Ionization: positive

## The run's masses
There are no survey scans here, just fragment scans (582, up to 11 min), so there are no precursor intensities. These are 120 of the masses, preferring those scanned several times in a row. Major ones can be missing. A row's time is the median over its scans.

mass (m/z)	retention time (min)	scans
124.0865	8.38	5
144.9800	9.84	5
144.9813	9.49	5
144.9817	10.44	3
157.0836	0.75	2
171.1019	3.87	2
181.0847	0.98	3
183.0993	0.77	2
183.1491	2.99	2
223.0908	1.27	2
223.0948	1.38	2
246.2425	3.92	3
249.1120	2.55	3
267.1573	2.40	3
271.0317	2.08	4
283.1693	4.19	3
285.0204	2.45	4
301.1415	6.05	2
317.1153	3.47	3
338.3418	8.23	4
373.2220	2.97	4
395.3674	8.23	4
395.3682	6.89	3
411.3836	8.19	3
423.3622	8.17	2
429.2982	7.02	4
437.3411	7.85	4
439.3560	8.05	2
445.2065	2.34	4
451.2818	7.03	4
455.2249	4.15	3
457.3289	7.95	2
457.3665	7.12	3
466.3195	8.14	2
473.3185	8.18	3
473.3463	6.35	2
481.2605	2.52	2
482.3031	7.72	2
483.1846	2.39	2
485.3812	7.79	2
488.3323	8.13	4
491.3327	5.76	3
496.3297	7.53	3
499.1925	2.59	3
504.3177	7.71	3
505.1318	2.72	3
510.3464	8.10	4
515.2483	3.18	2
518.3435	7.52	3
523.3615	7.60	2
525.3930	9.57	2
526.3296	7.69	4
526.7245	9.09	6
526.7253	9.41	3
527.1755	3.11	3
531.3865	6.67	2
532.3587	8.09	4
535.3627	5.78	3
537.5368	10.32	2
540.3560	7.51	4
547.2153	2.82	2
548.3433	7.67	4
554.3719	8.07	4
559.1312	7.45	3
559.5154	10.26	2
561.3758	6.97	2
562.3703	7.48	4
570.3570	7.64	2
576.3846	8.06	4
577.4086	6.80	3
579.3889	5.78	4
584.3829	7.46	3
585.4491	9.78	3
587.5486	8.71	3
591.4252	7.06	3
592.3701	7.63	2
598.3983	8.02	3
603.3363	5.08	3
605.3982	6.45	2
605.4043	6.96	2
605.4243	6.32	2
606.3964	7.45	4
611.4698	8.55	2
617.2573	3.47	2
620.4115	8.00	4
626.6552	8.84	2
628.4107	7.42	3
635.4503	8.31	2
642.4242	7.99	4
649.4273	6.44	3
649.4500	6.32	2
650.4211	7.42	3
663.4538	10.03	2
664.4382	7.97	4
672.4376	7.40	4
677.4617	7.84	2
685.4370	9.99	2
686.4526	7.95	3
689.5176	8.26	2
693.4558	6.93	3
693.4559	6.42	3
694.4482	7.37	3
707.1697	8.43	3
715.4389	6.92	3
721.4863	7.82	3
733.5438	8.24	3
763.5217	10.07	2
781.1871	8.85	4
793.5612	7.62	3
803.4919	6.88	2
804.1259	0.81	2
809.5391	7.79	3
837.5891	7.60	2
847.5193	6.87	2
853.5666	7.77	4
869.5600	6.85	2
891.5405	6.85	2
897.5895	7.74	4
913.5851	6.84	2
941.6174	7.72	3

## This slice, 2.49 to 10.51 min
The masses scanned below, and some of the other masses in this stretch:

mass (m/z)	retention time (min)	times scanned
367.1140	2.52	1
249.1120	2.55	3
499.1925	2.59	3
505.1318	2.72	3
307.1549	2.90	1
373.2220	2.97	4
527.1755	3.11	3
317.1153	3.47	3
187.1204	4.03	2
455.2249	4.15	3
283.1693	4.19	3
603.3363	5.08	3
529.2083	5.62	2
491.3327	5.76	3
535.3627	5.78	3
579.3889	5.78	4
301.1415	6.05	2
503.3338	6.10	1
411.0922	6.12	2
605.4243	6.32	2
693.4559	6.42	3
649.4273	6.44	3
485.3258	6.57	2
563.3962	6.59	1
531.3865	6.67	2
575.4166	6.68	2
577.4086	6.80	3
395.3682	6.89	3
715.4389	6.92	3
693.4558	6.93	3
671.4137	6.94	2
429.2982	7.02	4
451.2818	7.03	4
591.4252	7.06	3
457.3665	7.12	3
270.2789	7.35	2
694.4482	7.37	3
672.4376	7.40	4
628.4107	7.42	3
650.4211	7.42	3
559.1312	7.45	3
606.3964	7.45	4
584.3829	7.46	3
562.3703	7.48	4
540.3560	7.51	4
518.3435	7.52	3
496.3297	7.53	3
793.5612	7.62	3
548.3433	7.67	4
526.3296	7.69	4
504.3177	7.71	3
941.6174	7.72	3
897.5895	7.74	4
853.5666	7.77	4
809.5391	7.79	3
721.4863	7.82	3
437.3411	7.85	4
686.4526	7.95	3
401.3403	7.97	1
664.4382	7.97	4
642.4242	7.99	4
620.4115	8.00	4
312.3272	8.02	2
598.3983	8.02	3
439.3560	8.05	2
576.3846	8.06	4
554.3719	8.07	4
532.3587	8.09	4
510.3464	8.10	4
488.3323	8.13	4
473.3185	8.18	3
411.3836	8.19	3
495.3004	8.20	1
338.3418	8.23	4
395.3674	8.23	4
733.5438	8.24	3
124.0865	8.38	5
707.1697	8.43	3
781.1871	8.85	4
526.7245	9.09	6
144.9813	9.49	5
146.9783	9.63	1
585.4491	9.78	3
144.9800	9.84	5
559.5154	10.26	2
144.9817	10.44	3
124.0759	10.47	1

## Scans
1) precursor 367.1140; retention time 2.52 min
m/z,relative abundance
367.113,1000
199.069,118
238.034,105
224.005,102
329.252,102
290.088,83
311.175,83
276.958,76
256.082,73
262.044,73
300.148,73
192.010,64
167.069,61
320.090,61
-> Best ion formula, uncertain: C19H20NaO6+. Another ion of the same compound would help confirm this.

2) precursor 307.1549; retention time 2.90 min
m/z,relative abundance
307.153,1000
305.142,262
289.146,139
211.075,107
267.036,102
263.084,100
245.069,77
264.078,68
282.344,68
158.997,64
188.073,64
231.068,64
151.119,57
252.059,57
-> Best ion formula, uncertain: C17H23O5+. This scan alone may not settle the call.

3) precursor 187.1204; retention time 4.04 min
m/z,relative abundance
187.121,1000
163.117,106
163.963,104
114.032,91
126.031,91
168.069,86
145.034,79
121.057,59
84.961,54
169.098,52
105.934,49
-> Ion formula C10H16N2Na+; adduct and structure open. Another ion of the same compound would help confirm this.

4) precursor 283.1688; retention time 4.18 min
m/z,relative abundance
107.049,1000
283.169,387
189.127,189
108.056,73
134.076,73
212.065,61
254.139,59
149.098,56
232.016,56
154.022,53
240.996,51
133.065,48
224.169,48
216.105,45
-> Ion formula C19H23O2+; adduct and structure open. This scan alone may not settle the call.
Peak assignments: 107.049 = C7H7O+; 133.065 = C9H9O+; 189.127 = C13H17O+ loss of C6H6O; 283.169 = C19H23O2+ precursor

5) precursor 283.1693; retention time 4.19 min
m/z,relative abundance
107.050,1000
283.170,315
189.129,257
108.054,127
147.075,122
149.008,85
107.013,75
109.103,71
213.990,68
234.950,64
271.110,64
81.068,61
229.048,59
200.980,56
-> C19H23O2+; most likely C19H22O2 as [M+H]+. No structure assigned.
Peak assignments: 107.050 = C7H7O+; 283.170 = C19H23O2+ precursor

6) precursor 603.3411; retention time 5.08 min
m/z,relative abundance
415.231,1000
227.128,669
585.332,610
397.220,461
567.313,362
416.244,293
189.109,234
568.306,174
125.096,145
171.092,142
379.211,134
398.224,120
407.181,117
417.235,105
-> Best ion formula, uncertain: C31H47N4O8+. This scan alone may not settle the call.
Peak assignments: 125.096 = C8H13O+; 171.092 = C11H11N2+; 397.220 = C21H33O7+; 407.181 = C20H27N2O7+; 415.231 = C21H35O8+; 416.244 = C24H34NO5+

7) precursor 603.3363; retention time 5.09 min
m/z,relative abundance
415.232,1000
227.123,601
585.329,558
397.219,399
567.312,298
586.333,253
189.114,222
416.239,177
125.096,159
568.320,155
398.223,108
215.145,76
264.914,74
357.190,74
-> Best ion formula, uncertain: C30H51O12+. Another ion of the same compound would help confirm this.

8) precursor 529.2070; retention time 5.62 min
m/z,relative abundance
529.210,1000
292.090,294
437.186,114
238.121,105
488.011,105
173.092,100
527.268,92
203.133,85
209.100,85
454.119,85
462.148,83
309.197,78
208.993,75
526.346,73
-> Best ion formula, uncertain: C32H30N2NaO4+. This scan alone may not settle the call.

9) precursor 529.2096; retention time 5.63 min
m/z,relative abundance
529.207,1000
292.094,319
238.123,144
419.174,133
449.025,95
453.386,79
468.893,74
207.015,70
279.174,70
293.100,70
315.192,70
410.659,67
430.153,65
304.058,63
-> [M+Na]+ of C32H30N2O4: Asperphenamate, O=C(NC(COC(=O)C(Cc1ccccc1)NC(=O)c1ccccc1)Cc1ccccc1)c1ccccc1.

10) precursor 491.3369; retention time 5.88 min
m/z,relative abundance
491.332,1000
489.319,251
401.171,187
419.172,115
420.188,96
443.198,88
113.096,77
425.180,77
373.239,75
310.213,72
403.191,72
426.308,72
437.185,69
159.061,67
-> By mass alone: 113.096 C7H13O+.

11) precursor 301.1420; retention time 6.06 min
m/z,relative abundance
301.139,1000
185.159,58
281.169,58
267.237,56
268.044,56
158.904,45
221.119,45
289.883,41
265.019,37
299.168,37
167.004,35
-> Best ion formula, uncertain: C16H22NaO4+. This scan alone may not settle the call.

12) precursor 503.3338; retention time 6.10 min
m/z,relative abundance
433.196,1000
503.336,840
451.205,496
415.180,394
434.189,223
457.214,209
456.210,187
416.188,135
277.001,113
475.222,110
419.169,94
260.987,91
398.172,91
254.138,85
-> Best ion formula, uncertain: C28H48NaO6+. This scan alone may not settle the call. Some main peaks are unassigned, so the spectrum may be mixed.

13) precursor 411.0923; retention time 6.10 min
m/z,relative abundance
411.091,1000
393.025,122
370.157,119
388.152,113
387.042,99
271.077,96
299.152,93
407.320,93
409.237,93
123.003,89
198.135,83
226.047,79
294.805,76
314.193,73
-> Best ion formula, uncertain: C20H15F3N2NaO3+. Another ion of the same compound would help confirm this.

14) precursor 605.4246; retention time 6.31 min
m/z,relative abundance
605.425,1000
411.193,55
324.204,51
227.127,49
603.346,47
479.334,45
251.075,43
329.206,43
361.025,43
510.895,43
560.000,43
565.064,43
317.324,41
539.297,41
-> Best ion formula, uncertain: C30H62NaO10+. This scan alone may not settle the call.

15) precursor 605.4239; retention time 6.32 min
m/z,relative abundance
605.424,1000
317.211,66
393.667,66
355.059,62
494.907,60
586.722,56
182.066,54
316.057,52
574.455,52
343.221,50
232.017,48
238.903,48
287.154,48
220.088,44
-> Best ion formula, uncertain: C30H62NaO10+. This scan alone may not settle the call.

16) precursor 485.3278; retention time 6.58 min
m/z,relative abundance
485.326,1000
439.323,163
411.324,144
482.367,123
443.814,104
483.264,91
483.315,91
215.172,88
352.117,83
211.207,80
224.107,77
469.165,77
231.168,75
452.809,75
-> Ion formula C30H45O5+; adduct and structure open. This scan alone may not settle the call.

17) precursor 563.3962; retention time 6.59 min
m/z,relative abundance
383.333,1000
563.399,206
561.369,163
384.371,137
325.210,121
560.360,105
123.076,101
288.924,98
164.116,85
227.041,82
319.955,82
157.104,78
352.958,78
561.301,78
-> Best ion formula, uncertain: C33H55O7+. This scan alone may not settle the call.

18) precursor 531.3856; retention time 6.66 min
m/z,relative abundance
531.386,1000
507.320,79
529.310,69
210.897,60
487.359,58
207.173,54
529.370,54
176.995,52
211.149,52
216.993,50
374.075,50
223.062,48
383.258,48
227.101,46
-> Best ion formula, uncertain: C27H56NaO8+. This scan alone may not settle the call.

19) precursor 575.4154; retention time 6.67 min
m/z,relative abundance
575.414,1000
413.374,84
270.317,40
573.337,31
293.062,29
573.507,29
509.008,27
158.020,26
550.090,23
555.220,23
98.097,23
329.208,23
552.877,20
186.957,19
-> Best ion formula, uncertain: C29H60NaO9+. This scan alone may not settle the call.

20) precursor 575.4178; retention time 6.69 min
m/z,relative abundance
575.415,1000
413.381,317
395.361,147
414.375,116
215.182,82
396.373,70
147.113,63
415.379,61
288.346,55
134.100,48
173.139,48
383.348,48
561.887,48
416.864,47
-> By mass alone: 173.139 C7H17N4O+.

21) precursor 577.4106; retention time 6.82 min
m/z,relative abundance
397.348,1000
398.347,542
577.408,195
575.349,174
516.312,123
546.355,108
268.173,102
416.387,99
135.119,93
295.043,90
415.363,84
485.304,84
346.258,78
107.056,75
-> Best ion formula, uncertain: C34H57O7+. This scan alone may not settle the call.

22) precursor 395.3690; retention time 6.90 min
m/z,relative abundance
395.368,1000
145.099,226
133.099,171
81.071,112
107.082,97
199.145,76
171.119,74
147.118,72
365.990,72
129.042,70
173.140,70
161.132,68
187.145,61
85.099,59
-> Ion formula C29H47+; adduct and structure open. This scan alone may not settle the call.

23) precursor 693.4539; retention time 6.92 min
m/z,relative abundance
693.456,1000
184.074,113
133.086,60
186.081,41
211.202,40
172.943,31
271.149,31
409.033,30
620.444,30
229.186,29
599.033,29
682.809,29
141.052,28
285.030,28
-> By mass alone: 133.086 C6H13O3+.

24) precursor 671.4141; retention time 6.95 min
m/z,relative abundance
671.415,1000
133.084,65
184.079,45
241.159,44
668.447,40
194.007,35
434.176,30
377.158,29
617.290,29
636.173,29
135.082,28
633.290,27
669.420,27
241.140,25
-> Best ion formula, uncertain: C37H60NaO9+. This scan alone may not settle the call.

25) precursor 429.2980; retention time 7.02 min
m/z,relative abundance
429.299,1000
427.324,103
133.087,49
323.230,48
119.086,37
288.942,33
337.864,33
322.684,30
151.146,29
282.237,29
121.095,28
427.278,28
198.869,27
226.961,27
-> By mass alone: 119.086 C9H11+.

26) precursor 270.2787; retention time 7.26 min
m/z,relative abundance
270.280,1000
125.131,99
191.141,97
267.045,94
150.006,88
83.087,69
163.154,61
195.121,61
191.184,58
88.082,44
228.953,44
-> Best ion formula, uncertain: C17H36NO+. This scan alone may not settle the call.

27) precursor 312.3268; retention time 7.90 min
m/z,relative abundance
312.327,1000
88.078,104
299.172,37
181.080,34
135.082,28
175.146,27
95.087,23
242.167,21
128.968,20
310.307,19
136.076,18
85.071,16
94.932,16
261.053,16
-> Ion formula C20H42NO+; adduct and structure open. This scan alone may not settle the call.

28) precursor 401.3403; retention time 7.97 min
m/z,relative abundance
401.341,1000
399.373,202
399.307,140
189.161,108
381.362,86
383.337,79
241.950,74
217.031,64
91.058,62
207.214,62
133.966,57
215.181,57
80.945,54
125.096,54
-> Best ion formula, uncertain: C27H45O2+. This scan alone may not settle the call.

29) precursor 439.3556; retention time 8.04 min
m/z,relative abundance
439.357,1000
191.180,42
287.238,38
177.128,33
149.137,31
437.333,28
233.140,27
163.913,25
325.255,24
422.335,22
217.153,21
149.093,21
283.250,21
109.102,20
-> Best ion formula, uncertain: C30H47O2+. This scan alone may not settle the call.

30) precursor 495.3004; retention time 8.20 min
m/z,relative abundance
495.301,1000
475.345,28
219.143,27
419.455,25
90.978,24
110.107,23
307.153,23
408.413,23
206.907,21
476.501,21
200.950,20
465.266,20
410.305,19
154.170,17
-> Ion formula C29H45NaO3P+; adduct and structure open. Another ion of the same compound would help confirm this.

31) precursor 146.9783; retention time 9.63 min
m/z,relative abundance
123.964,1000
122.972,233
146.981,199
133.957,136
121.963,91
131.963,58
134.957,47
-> Reads as inorganic or metal-containing ion.

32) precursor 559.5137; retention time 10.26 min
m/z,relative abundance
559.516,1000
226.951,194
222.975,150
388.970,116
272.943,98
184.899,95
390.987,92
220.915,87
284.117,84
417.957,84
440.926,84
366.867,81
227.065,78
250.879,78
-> Reads as inorganic or metal-containing ion.

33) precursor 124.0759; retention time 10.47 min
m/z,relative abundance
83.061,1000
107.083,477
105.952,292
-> Ion formula C7H10NO+; adduct and structure open.

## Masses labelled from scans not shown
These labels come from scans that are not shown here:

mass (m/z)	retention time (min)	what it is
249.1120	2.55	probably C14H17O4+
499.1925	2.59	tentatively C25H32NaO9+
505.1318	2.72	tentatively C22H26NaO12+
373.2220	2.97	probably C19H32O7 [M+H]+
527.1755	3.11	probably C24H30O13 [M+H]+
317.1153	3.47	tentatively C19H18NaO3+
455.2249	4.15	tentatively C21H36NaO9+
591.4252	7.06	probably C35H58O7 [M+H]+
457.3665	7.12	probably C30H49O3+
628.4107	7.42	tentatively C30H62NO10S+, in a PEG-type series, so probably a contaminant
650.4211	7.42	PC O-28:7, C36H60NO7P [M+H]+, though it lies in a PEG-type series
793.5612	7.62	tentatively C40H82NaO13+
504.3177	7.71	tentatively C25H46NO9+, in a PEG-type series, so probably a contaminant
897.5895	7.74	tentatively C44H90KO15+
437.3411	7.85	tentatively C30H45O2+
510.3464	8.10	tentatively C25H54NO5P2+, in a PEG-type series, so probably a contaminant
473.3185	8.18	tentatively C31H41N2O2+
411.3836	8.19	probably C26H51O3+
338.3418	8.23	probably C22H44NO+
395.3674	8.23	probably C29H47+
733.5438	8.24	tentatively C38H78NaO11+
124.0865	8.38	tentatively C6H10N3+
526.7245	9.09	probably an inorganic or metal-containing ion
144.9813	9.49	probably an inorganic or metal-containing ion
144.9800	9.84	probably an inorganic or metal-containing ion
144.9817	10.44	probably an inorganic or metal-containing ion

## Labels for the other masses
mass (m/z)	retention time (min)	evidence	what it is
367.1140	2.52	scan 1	tentatively C19H20NaO6+
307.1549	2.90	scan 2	tentatively C17H23O5+
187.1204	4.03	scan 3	probably C10H16N2Na+
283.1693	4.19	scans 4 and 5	probably C19H22O2 [M+H]+
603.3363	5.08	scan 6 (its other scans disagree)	tentatively C31H47N4O8+
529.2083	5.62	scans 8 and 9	likely Asperphenamate, C32H30N2O4 [M+Na]+
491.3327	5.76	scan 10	unlabelled
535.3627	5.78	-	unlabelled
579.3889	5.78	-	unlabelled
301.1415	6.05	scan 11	tentatively C16H22NaO4+
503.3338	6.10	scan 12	tentatively C28H48NaO6+ (the spectrum may be mixed)
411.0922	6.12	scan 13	tentatively C20H15F3N2NaO3+
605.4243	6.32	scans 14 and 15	tentatively C30H62NaO10+
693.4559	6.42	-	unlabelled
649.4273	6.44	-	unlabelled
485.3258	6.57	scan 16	probably C30H45O5+
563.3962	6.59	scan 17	tentatively C33H55O7+
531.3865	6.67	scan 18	tentatively C27H56NaO8+
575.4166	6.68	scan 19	tentatively C29H60NaO9+
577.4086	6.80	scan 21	tentatively C34H57O7+
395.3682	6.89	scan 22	probably C29H47+
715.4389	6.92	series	probably a PEG-type polymer or detergent, one of a series with steps of C2H4O
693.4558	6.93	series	probably a PEG-type polymer or detergent, one of a series with steps of C2H4O
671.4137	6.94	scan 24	tentatively C37H60NaO9+, in a PEG-type series, so probably a contaminant
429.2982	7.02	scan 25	unlabelled
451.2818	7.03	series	probably a PEG-type polymer or detergent, one of a series with steps of C2H4O
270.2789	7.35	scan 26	tentatively C17H36NO+
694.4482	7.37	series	probably a PEG-type polymer or detergent, one of a series with steps of C2H4O
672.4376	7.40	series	probably a PEG-type polymer or detergent, one of a series with steps of C2H4O
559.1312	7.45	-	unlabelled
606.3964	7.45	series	probably a PEG-type polymer or detergent, one of a series with steps of C2H4O
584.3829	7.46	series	probably a PEG-type polymer or detergent, one of a series with steps of C2H4O
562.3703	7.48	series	probably a PEG-type polymer or detergent, one of a series with steps of C2H4O
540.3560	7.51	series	probably a PEG-type polymer or detergent, one of a series with steps of C2H4O
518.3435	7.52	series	probably a PEG-type polymer or detergent, one of a series with steps of C2H4O
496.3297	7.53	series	probably a PEG-type polymer or detergent, one of a series with steps of C2H4O
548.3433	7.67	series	probably a PEG-type polymer or detergent, one of a series with steps of C2H4O
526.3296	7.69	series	probably a PEG-type polymer or detergent, one of a series with steps of C2H4O
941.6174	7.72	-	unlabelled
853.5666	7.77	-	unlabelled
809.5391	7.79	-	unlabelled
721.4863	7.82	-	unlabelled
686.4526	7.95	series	probably a PEG-type polymer or detergent, one of a series with steps of C2H4O
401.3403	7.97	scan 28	tentatively C27H45O2+
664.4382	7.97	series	probably a PEG-type polymer or detergent, one of a series with steps of C2H4O
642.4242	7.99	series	probably a PEG-type polymer or detergent, one of a series with steps of C2H4O
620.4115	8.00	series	probably a PEG-type polymer or detergent, one of a series with steps of C2H4O
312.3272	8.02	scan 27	probably C20H42NO+
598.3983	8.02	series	probably a PEG-type polymer or detergent, one of a series with steps of C2H4O
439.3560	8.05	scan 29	tentatively C30H47O2+
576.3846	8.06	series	probably a PEG-type polymer or detergent, one of a series with steps of C2H4O
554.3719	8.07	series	probably a PEG-type polymer or detergent, one of a series with steps of C2H4O
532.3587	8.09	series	probably a PEG-type polymer or detergent, one of a series with steps of C2H4O
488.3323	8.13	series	probably a PEG-type polymer or detergent, one of a series with steps of C2H4O
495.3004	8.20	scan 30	probably C29H45NaO3P+
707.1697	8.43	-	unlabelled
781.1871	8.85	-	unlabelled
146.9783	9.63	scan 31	probably an inorganic or metal-containing ion
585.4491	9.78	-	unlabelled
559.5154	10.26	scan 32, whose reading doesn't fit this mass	unlabelled
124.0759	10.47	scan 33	probably C7H10NO+